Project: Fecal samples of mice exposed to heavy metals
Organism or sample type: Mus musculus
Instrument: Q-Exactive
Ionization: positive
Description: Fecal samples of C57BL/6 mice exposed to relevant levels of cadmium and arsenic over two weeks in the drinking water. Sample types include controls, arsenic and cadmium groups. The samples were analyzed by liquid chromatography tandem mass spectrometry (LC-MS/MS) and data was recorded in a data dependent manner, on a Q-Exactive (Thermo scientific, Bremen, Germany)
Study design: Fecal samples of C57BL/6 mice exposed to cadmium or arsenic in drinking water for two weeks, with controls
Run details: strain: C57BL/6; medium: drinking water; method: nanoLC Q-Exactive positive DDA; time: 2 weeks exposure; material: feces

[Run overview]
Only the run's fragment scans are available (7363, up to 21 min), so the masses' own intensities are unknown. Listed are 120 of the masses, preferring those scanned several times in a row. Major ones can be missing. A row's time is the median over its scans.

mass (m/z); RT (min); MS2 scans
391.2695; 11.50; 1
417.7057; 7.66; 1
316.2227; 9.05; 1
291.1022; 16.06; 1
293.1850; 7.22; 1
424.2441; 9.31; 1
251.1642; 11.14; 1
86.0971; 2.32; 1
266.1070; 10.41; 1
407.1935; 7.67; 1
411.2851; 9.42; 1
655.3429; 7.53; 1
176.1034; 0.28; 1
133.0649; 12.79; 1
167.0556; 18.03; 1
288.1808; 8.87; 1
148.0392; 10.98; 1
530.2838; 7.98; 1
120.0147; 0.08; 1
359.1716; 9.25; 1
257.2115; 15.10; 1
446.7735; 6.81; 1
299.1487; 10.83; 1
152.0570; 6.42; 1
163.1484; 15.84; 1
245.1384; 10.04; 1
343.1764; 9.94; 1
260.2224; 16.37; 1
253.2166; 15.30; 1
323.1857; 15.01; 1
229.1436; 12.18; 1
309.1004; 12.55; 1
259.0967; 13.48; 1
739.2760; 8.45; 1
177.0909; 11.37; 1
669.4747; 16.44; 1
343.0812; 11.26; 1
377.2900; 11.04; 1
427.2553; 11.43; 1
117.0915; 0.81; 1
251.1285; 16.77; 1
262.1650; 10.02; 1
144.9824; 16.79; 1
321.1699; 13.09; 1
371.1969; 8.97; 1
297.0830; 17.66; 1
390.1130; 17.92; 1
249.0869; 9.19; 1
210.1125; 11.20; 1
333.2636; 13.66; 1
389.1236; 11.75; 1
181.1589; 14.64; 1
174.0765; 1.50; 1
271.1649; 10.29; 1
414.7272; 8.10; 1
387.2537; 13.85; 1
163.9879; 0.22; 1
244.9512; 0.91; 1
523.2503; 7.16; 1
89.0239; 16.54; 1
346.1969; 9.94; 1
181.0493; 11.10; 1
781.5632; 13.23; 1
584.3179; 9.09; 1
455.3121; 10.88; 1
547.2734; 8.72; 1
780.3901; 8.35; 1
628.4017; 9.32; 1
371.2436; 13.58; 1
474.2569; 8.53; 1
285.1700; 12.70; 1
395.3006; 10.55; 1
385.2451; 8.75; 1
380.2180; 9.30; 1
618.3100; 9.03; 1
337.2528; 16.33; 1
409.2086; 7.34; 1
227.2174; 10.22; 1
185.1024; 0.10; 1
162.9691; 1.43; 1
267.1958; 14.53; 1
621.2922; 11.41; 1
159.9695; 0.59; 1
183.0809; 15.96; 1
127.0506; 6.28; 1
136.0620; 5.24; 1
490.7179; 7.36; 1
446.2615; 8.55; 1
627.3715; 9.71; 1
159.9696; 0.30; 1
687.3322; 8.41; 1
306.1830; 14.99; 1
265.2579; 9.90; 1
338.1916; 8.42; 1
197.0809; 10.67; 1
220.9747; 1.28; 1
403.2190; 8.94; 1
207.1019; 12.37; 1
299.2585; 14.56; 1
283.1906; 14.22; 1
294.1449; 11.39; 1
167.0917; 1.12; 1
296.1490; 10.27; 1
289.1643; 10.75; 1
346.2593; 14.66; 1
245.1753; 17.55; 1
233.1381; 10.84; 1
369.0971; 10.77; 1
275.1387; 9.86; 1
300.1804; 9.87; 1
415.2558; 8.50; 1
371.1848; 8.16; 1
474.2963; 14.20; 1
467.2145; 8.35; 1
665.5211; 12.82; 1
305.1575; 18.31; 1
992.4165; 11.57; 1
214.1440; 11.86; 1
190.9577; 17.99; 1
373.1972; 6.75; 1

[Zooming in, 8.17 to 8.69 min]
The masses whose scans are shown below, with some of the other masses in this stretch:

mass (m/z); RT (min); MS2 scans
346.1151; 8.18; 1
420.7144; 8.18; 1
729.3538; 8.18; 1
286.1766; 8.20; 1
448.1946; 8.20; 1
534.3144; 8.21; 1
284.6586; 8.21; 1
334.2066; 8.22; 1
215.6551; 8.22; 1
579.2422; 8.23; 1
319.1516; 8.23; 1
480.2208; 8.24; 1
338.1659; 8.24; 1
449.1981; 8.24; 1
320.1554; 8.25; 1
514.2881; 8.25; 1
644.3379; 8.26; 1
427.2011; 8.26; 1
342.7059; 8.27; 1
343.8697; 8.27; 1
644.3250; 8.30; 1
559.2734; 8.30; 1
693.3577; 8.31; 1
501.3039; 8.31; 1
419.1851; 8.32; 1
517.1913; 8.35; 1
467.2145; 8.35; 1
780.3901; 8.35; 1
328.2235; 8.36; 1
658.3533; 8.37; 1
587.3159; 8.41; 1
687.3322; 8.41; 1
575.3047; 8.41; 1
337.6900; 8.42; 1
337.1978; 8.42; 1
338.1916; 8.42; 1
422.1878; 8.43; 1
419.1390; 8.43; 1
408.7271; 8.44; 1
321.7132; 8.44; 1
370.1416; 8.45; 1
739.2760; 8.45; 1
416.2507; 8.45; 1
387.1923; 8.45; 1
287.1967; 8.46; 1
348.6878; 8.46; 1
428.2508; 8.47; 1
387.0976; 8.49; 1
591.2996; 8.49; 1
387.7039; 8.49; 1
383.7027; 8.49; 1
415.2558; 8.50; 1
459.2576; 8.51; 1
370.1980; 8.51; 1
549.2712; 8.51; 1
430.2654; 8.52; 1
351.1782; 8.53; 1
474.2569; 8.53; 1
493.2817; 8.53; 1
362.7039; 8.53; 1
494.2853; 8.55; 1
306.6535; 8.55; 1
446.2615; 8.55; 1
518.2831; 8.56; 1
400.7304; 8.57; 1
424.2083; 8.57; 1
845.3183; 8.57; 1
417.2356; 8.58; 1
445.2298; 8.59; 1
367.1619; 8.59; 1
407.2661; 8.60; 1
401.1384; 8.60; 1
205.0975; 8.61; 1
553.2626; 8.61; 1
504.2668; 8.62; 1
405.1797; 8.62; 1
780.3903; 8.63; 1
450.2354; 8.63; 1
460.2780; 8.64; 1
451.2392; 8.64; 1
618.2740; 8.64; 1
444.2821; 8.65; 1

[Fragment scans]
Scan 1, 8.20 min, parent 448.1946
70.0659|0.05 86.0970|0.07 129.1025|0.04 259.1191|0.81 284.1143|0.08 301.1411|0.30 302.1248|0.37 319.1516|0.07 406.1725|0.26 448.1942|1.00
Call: [M+H]+ of C19H25N7O6; best candidate, uncertain: NC1=NC2NCC(CNc3ccc(C(=O)NC(CCC(=O)O)C(=O)O)cc3)NC2C(=O)N1.
Ranked candidates for C19H25N7O6 [M+H]+: NC1=NC2NCC(CNc3ccc(C(=O)NC(CCC(=O)O)C(=O)O)cc3)NC2C(=O)N1: 57% | other: 43%
Peak formulas, by exact mass: 448.1942 C19H26N7O6+ precursor | 406.1725 C18H24N5O6+ (CH2N2 lost) | 319.1516 C14H19N6O3+ | 302.1248 C14H16N5O3+ | 129.1025 C6H13N2O+ | 86.0970 C5H12N+ | 70.0659 C4H8N+

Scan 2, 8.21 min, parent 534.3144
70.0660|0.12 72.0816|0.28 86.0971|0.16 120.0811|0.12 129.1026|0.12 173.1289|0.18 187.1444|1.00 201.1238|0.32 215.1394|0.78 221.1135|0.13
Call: C23H44N5O9+; most likely C23H43N5O9 as [M+H]+. No structure assigned.
Peak formulas, by exact mass: 221.1135 C8H17N2O5+ | 215.1394 C10H19N2O3+ | 201.1238 C9H17N2O3+ | 187.1444 C9H19N2O2+ | 173.1289 C8H17N2O2+ | 129.1026 C6H13N2O+ | 120.0811 C8H10N+ | 86.0971 C5H12N+ | 72.0816 C4H10N+ | 70.0660 C4H8N+

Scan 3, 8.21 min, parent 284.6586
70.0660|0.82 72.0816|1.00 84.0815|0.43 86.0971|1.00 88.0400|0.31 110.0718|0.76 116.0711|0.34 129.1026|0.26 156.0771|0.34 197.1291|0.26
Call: Low-mass fragments fit 84.0815 C5H10N+, 72.0816 C4H10N+, 70.0660 C4H8N+. Commonly read as 84.0815 (lysine or pipecolate immonium), 70.0660 (proline immonium), though other structures fit.

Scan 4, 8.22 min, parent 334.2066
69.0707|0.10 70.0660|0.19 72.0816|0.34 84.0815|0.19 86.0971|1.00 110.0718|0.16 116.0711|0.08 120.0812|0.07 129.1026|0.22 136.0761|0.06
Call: Low-mass fragments fit 120.0812 C8H10N+, 116.0711 C5H10NO2+, 110.0718 C5H8N3+, 86.0971 C5H12N+, 84.0815 C5H10N+, 72.0816 C4H10N+, 70.0660 C4H8N+, 69.0707 C5H9+. Commonly read as 110.0718 (histidine immonium), 86.0971 (leucine or isoleucine immonium), 84.0815 (lysine or pipecolate immonium), though other structures fit.

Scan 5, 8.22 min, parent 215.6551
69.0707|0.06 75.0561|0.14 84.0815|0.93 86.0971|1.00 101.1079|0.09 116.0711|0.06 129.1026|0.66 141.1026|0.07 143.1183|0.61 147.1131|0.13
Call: No annotation.

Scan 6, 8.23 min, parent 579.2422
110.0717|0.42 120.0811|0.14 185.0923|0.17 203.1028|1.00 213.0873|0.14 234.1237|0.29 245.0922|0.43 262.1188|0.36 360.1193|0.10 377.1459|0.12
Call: C25H35N6O10+; most likely C25H34N6O10 as [M+H]+. No structure assigned.
Peak formulas, by exact mass: 245.0922 C13H13N2O3+ | 213.0873 C9H13N2O4+ | 203.1028 C8H15N2O4+ | 185.0923 C8H13N2O3+ | 120.0811 C8H10N+ | 110.0717 C5H8N3+

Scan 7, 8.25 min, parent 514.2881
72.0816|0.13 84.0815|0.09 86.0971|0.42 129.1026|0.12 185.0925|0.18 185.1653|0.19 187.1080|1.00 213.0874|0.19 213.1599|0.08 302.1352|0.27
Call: C23H40N5O8+; most likely C23H39N5O8 as [M+H]+. No structure assigned.
Peak formulas, by exact mass: 302.1352 C12H20N3O6+ | 213.1599 C11H21N2O2+ | 213.0874 C9H13N2O4+ | 187.1080 C8H15N2O3+ | 185.1653 C10H21N2O+ | 185.0925 C8H13N2O3+ | 129.1026 C6H13N2O+ | 86.0971 C5H12N+ | 84.0815 C5H10N+ | 72.0816 C4H10N+

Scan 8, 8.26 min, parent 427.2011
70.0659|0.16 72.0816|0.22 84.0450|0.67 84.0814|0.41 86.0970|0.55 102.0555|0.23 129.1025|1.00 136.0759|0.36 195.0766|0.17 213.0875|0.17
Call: Low-mass fragments fit 102.0555 C4H8NO2+, 86.0970 C5H12N+, 84.0814 C5H10N+, 84.0450 C4H6NO+, 72.0816 C4H10N+, 70.0659 C4H8N+. Commonly read as 86.0970 (leucine or isoleucine immonium), 84.0814 (lysine or pipecolate immonium), 84.0450 (glutamate or glutamine fragment), though other structures fit. Tentative formulas, best first: C19H31N4O5S+, score 0.19.

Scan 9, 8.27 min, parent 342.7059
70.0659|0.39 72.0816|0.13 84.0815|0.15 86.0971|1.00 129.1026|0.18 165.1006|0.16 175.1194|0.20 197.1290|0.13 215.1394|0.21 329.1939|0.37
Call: Low-mass fragments fit 86.0971 C5H12N+, 84.0815 C5H10N+, 72.0816 C4H10N+, 70.0659 C4H8N+. Commonly read as 86.0971 (leucine or isoleucine immonium), 84.0815 (lysine or pipecolate immonium), 70.0659 (proline immonium), though other structures fit.

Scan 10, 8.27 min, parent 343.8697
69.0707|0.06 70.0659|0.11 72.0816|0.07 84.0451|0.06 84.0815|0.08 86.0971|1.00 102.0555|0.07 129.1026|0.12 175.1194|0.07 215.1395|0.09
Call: Low-mass fragments fit 102.0555 C4H8NO2+, 86.0971 C5H12N+, 84.0815 C5H10N+, 84.0451 C4H6NO+, 72.0816 C4H10N+, 70.0659 C4H8N+, 69.0707 C5H9+. Commonly read as 86.0971 (leucine or isoleucine immonium), though other structures fit.

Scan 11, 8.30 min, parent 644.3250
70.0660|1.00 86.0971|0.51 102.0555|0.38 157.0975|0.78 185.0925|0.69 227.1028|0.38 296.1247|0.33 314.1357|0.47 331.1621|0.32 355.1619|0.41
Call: Low-mass fragments fit 102.0555 C4H8NO2+, 86.0971 C5H12N+, 70.0660 C4H8N+. Commonly read as 86.0971 (leucine or isoleucine immonium), 70.0660 (proline immonium), though other structures fit.

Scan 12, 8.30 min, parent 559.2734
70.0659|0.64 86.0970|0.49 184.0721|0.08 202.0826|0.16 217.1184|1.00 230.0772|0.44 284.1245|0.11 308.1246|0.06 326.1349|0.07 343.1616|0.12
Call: C23H39N6O10+; most likely C23H38N6O10 as [M+H]+. No structure assigned. Class: Polypeptides.
Peak formulas, by exact mass: 308.1246 C14H18N3O5+ | 284.1245 C12H18N3O5+ | 217.1184 C9H17N2O4+ | 202.0826 C7H12N3O4+ | 86.0970 C5H12N+ | 70.0659 C4H8N+

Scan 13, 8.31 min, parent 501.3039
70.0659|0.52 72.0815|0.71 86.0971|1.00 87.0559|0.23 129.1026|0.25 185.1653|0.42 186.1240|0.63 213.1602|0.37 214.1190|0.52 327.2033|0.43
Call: C22H41N6O7+; most likely C22H40N6O7 as [M+H]+. No structure assigned.
Peak formulas, by exact mass: 327.2033 C15H27N4O4+ | 214.1190 C9H16N3O3+ | 213.1602 C11H21N2O2+ | 186.1240 C8H16N3O2+ | 185.1653 C10H21N2O+ | 129.1026 C6H13N2O+ | 87.0559 C3H7N2O+ | 86.0971 C5H12N+ | 72.0815 C4H10N+ | 70.0659 C4H8N+

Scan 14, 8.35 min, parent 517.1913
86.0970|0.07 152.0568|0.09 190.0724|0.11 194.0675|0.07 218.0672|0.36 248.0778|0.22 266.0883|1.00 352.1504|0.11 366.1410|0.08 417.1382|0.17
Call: Low-mass fragments fit 86.0970 C5H12N+.

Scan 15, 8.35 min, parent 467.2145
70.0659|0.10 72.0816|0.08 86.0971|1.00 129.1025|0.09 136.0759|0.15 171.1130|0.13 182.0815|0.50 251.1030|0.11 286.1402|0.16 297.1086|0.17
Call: C21H31N4O8+; most likely C21H30N4O8 as [M+H]+. No structure assigned.
Ranked candidates for C21H30N4O8 [M+H]+: CCC(C)C(N)C(=O)NCC(=O)NC(CC(=O)O)C(=O)NC(Cc1ccc(O)cc1)C(=O)O (in silico): 17% | other: 83%
Peak formulas, by exact mass: 297.1086 C13H17N2O6+ | 286.1402 C12H20N3O5+ | 251.1030 C12H15N2O4+ | 182.0815 C9H12NO3+ | 171.1130 C8H15N2O2+ | 136.0759 C8H10NO+ | 129.1025 C6H13N2O+ | 86.0971 C5H12N+ | 72.0816 C4H10N+ | 70.0659 C4H8N+

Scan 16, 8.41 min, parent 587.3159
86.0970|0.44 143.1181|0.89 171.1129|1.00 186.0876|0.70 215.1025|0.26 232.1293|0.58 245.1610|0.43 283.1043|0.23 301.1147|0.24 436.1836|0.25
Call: C24H43N8O9+; most likely C24H42N8O9 as [M+H]+. No structure assigned.
Peak formulas, by exact mass: 301.1147 C11H17N4O6+ | 245.1610 C10H21N4O3+ | 232.1293 C9H18N3O4+ | 186.0876 C7H12N3O3+ | 171.1129 C8H15N2O2+ | 143.1181 C7H15N2O+ | 86.0970 C5H12N+

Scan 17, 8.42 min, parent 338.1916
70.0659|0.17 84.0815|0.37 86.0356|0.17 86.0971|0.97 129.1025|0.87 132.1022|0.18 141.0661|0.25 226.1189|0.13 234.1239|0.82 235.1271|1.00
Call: Low-mass fragments fit 141.0661 C6H9N2O2+, 86.0971 C5H12N+, 84.0815 C5H10N+, 70.0659 C4H8N+. Commonly read as 86.0971 (leucine or isoleucine immonium), 84.0815 (lysine or pipecolate immonium), 70.0659 (proline immonium), though other structures fit.

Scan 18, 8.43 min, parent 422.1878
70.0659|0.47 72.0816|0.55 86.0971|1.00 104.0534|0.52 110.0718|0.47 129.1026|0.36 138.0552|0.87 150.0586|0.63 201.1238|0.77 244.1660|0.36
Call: Best ion formula, uncertain: C18H29N3NaO7+. Another ion of the same compound would help confirm this.
Peak formulas, by exact mass: 244.1660 C11H22N3O3+ | 201.1238 C9H17N2O3+ | 138.0552 C7H8NO2+ | 129.1026 C6H13N2O+ | 110.0718 C5H8N3+ | 86.0971 C5H12N+ | 72.0816 C4H10N+ | 70.0659 C4H8N+

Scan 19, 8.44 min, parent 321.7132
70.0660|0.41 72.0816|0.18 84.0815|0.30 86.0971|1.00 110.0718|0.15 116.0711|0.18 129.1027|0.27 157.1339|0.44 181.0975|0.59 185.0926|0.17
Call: Low-mass fragments fit 116.0711 C5H10NO2+, 110.0718 C5H8N3+, 86.0971 C5H12N+, 84.0815 C5H10N+, 72.0816 C4H10N+, 70.0660 C4H8N+. Commonly read as 86.0971 (leucine or isoleucine immonium), 84.0815 (lysine or pipecolate immonium), 70.0660 (proline immonium), though other structures fit.

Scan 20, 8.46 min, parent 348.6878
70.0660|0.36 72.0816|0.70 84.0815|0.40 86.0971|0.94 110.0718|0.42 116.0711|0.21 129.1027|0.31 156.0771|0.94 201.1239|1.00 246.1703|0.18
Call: Low-mass fragments fit 116.0711 C5H10NO2+, 110.0718 C5H8N3+, 86.0971 C5H12N+, 84.0815 C5H10N+, 72.0816 C4H10N+, 70.0660 C4H8N+. Commonly read as 110.0718 (histidine immonium), 86.0971 (leucine or isoleucine immonium), 84.0815 (lysine or pipecolate immonium), though other structures fit.

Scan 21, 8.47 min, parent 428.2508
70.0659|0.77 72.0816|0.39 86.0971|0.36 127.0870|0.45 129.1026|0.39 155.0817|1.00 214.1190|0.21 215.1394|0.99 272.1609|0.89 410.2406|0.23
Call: C19H34N5O6+; most likely C19H33N5O6 as [M+H]+. No structure assigned.
Ranked candidates for C19H33N5O6 [M+H]+: CC(C)C(NC(=O)C1CCCN1C(=O)CNC(=O)C(NC(=O)CN)C(C)C)C(=O)O (in silico): 19% | other: 81%
Peak formulas, by exact mass: 410.2406 C19H32N5O5+ (H2O lost) | 272.1609 C12H22N3O4+ | 215.1394 C10H19N2O3+ | 214.1190 C9H16N3O3+ | 155.0817 C7H11N2O2+ | 129.1026 C6H13N2O+ | 127.0870 C6H11N2O+ | 86.0971 C5H12N+ | 72.0816 C4H10N+ | 70.0659 C4H8N+

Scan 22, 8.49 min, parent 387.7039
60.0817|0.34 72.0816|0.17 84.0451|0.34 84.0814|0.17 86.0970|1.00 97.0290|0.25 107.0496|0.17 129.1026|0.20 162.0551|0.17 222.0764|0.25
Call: Low-mass fragments fit 107.0496 C7H7O+, 97.0290 C5H5O2+, 86.0970 C5H12N+, 84.0814 C5H10N+, 84.0451 C4H6NO+, 72.0816 C4H10N+, 60.0817 C3H10N+. Commonly read as 86.0970 (leucine or isoleucine immonium), 84.0814 (lysine or pipecolate immonium), 84.0451 (glutamate or glutamine fragment), though other structures fit.

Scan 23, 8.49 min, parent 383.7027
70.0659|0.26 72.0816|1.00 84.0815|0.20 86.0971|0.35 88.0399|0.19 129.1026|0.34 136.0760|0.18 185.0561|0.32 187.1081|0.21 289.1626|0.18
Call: Low-mass fragments fit 88.0399 C3H6NO2+, 86.0971 C5H12N+, 84.0815 C5H10N+, 72.0816 C4H10N+, 70.0659 C4H8N+. Commonly read as 86.0971 (leucine or isoleucine immonium), 84.0815 (lysine or pipecolate immonium), 70.0659 (proline immonium), though other structures fit.

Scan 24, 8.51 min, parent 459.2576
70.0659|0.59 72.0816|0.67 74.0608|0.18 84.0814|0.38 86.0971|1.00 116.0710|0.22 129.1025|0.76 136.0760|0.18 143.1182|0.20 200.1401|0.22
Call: Low-mass fragments fit 116.0710 C5H10NO2+, 86.0971 C5H12N+, 84.0814 C5H10N+, 74.0608 C3H8NO+, 72.0816 C4H10N+, 70.0659 C4H8N+. Commonly read as 86.0971 (leucine or isoleucine immonium), 84.0814 (lysine or pipecolate immonium), 70.0659 (proline immonium), though other structures fit.

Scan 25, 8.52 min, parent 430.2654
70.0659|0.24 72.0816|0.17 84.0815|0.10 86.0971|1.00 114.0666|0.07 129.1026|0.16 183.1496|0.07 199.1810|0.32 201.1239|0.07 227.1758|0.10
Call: C19H36N5O6+; most likely C19H35N5O6 as [M+H]+. No structure assigned. Class: Polypeptides.
Peak formulas, by exact mass: 227.1758 C12H23N2O2+ | 201.1239 C9H17N2O3+ | 199.1810 C11H23N2O+ | 183.1496 C10H19N2O+ | 129.1026 C6H13N2O+ | 114.0666 C4H8N3O+ | 86.0971 C5H12N+ | 84.0815 C5H10N+ | 72.0816 C4H10N+ | 70.0659 C4H8N+

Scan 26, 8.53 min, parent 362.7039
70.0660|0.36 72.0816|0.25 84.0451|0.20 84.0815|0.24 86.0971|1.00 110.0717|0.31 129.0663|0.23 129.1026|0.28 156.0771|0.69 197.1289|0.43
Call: Low-mass fragments fit 156.0771 C6H10N3O2+, 129.0663 C5H9N2O2+, 110.0717 C5H8N3+, 86.0971 C5H12N+, 84.0815 C5H10N+, 84.0451 C4H6NO+, 72.0816 C4H10N+, 70.0660 C4H8N+. Commonly read as 110.0717 (histidine immonium), 86.0971 (leucine or isoleucine immonium), 84.0815 (lysine or pipecolate immonium), though other structures fit.

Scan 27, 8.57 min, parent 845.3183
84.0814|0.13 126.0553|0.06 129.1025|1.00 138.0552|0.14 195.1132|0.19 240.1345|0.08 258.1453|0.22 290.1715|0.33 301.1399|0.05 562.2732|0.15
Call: Best ion formula, uncertain: C31H54N6O19P+.
Ranked candidates for C31H53N6O19P [M+H]+: CC(=O)NC1C(O)OC(COP(=O)(O)O)C(O)C1OC(C)C(=O)NC(C)C(=O)NC(CCC(=O)NC(CCCCN)C(=O)NC(C)C(=O)OC(C)C(=O)O)C(=O)O (in silico): 6% | CC(=O)NC1C(OP(=O)(O)O)OC(CO)C(O)C1OC(C)C(=O)NC(C)C(=O)NC(CCC(=O)NC(CCCCN)C(=O)NC(C)C(=O)OC(C)C(=O)O)C(=O)O (in silico): 4% | other: 90%
Peak formulas, by exact mass: 290.1715 C12H24N3O5+ | 258.1453 C11H20N3O4+ | 240.1345 C11H18N3O3+ | 129.1025 C6H13N2O+ | 126.0553 C6H8NO2+ | 84.0814 C5H10N+

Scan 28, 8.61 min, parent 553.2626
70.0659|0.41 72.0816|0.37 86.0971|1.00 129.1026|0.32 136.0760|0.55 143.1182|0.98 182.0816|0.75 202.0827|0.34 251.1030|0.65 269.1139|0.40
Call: Low-mass fragments fit 86.0971 C5H12N+, 72.0816 C4H10N+, 70.0659 C4H8N+. Commonly read as 70.0659 (proline immonium), though other structures fit.

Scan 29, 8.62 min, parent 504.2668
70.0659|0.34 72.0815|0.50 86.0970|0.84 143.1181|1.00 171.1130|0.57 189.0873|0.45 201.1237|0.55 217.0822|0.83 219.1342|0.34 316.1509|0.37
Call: C21H38N5O9+; most likely C21H37N5O9 as [M+H]+. No structure assigned. Class: Carboxylic acids and derivatives.
Peak formulas, by exact mass: 316.1509 C13H22N3O6+ | 219.1342 C9H19N2O4+ | 217.0822 C8H13N2O5+ | 201.1237 C9H17N2O3+ | 189.0873 C7H13N2O4+ | 171.1130 C8H15N2O2+ | 143.1181 C7H15N2O+ | 86.0970 C5H12N+ | 72.0815 C4H10N+ | 70.0659 C4H8N+

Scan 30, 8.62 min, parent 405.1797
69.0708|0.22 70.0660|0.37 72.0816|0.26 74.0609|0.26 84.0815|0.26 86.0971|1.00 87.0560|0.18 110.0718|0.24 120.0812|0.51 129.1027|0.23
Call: Low-mass fragments fit 120.0812 C8H10N+, 110.0718 C5H8N3+, 87.0560 C3H7N2O+, 86.0971 C5H12N+, 84.0815 C5H10N+, 74.0609 C3H8NO+, 72.0816 C4H10N+, 70.0660 C4H8N+, 69.0708 C5H9+. Commonly read as 120.0812 (phenylalanine immonium), 110.0718 (histidine immonium), 86.0971 (leucine or isoleucine immonium), though other structures fit.

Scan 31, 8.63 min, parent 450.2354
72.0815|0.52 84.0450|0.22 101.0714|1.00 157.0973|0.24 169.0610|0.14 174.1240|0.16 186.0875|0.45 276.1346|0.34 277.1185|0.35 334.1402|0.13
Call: C21H32N5O6+; most likely C21H31N5O6 as [M+H]+. No structure assigned. Class: Polypeptides.
Ranked candidates for C21H31N5O6 [M+H]+: CC(C)C(N)C(=O)NCC(=O)NC(CCC(N)=O)C(=O)NC(Cc1ccccc1)C(=O)O (in silico): 22% | other: 78%
Peak formulas, by exact mass: 334.1402 C16H20N3O5+ | 276.1346 C14H18N3O3+ | 186.0875 C7H12N3O3+ | 174.1240 C7H16N3O2+ | 169.0610 C7H9N2O3+ | 157.0973 C7H13N2O2+ | 101.0714 C4H9N2O+ | 84.0450 C4H6NO+ | 72.0815 C4H10N+

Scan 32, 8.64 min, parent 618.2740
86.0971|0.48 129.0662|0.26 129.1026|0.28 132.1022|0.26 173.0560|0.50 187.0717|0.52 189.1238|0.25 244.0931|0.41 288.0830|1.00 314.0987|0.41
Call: Low-mass fragments fit 173.0560 C6H9N2O4+, 129.0662 C5H9N2O2+, 86.0971 C5H12N+. Commonly read as 86.0971 (leucine or isoleucine immonium), though other structures fit.

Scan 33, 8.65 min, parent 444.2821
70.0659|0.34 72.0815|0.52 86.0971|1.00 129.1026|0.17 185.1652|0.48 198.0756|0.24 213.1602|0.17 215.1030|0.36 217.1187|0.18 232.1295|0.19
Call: C20H38N5O6+; most likely C20H37N5O6 as [M+H]+. No structure assigned. Class: Polypeptides.
Peak formulas, by exact mass: 232.1295 C9H18N3O4+ | 217.1187 C9H17N2O4+ | 215.1030 C9H15N2O4+ | 213.1602 C11H21N2O2+ | 198.0756 C7H10N4O3+• | 185.1652 C10H21N2O+ | 129.1026 C6H13N2O+ | 86.0971 C5H12N+ | 72.0815 C4H10N+ | 70.0659 C4H8N+

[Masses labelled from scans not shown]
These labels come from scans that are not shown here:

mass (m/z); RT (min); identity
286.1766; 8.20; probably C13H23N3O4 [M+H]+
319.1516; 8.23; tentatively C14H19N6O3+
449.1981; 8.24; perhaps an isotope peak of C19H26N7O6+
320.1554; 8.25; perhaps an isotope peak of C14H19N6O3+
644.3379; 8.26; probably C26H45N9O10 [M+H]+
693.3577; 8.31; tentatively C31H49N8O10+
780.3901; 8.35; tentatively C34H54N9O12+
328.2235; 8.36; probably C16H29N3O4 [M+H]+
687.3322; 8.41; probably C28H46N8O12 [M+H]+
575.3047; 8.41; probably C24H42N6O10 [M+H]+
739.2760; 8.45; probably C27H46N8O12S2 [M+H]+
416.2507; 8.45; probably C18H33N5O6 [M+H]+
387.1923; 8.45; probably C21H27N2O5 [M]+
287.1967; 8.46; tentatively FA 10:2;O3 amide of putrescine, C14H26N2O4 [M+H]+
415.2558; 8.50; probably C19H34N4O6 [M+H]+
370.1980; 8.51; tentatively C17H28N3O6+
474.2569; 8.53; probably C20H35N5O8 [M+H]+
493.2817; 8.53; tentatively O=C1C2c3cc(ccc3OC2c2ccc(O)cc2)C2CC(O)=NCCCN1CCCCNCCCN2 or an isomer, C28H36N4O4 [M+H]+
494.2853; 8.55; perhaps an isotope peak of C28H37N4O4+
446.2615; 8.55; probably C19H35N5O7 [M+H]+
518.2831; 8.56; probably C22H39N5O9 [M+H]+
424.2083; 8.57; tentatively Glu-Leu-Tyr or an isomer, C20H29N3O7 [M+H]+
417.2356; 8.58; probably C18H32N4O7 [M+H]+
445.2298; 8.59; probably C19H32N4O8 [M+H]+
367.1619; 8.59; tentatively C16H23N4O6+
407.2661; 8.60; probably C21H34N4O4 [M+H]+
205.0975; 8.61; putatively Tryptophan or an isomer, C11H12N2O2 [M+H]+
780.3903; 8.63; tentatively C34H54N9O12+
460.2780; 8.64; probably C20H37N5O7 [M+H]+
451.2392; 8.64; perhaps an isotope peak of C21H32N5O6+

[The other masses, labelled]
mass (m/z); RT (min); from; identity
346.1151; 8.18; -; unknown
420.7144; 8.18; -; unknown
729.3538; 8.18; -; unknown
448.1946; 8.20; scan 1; tentatively NC1=NC2NCC(CNc3ccc(C(=O)NC(CCC(=O)O)C(=O)O)cc3)NC2C(=O)N1, C19H25N7O6 [M+H]+
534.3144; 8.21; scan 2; probably C23H43N5O9 [M+H]+
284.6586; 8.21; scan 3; unknown
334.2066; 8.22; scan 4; unknown
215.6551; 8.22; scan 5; unknown
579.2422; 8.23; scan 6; probably C25H34N6O10 [M+H]+
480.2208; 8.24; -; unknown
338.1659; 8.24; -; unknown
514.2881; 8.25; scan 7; probably C23H39N5O8 [M+H]+
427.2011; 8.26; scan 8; unknown
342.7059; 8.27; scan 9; unknown
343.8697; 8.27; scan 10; unknown
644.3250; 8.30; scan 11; unknown
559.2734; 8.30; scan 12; probably C23H38N6O10 [M+H]+
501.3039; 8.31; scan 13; probably C22H40N6O7 [M+H]+
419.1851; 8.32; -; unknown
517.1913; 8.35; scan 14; unknown
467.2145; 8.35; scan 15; probably C21H30N4O8 [M+H]+
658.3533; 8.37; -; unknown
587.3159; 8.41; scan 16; probably C24H42N8O9 [M+H]+
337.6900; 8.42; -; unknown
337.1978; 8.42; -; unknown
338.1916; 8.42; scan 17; unknown
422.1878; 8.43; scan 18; tentatively C18H29N3NaO7+
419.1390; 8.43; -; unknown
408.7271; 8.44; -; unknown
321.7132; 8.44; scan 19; unknown
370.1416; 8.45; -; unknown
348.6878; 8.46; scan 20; unknown
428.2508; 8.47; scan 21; probably C19H33N5O6 [M+H]+
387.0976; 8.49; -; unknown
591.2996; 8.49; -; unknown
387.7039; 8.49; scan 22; unknown
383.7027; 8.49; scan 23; unknown
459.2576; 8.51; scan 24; unknown
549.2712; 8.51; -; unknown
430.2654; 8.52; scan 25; probably C19H35N5O6 [M+H]+
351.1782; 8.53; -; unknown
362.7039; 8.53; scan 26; unknown
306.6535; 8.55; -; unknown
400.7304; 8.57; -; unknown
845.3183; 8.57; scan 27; tentatively C31H54N6O19P+
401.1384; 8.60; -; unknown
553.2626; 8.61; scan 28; unknown
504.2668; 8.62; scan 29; probably C21H37N5O9 [M+H]+
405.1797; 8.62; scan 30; unknown
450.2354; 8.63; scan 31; probably C21H31N5O6 [M+H]+
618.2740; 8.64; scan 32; unknown
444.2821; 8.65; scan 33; probably C20H37N5O6 [M+H]+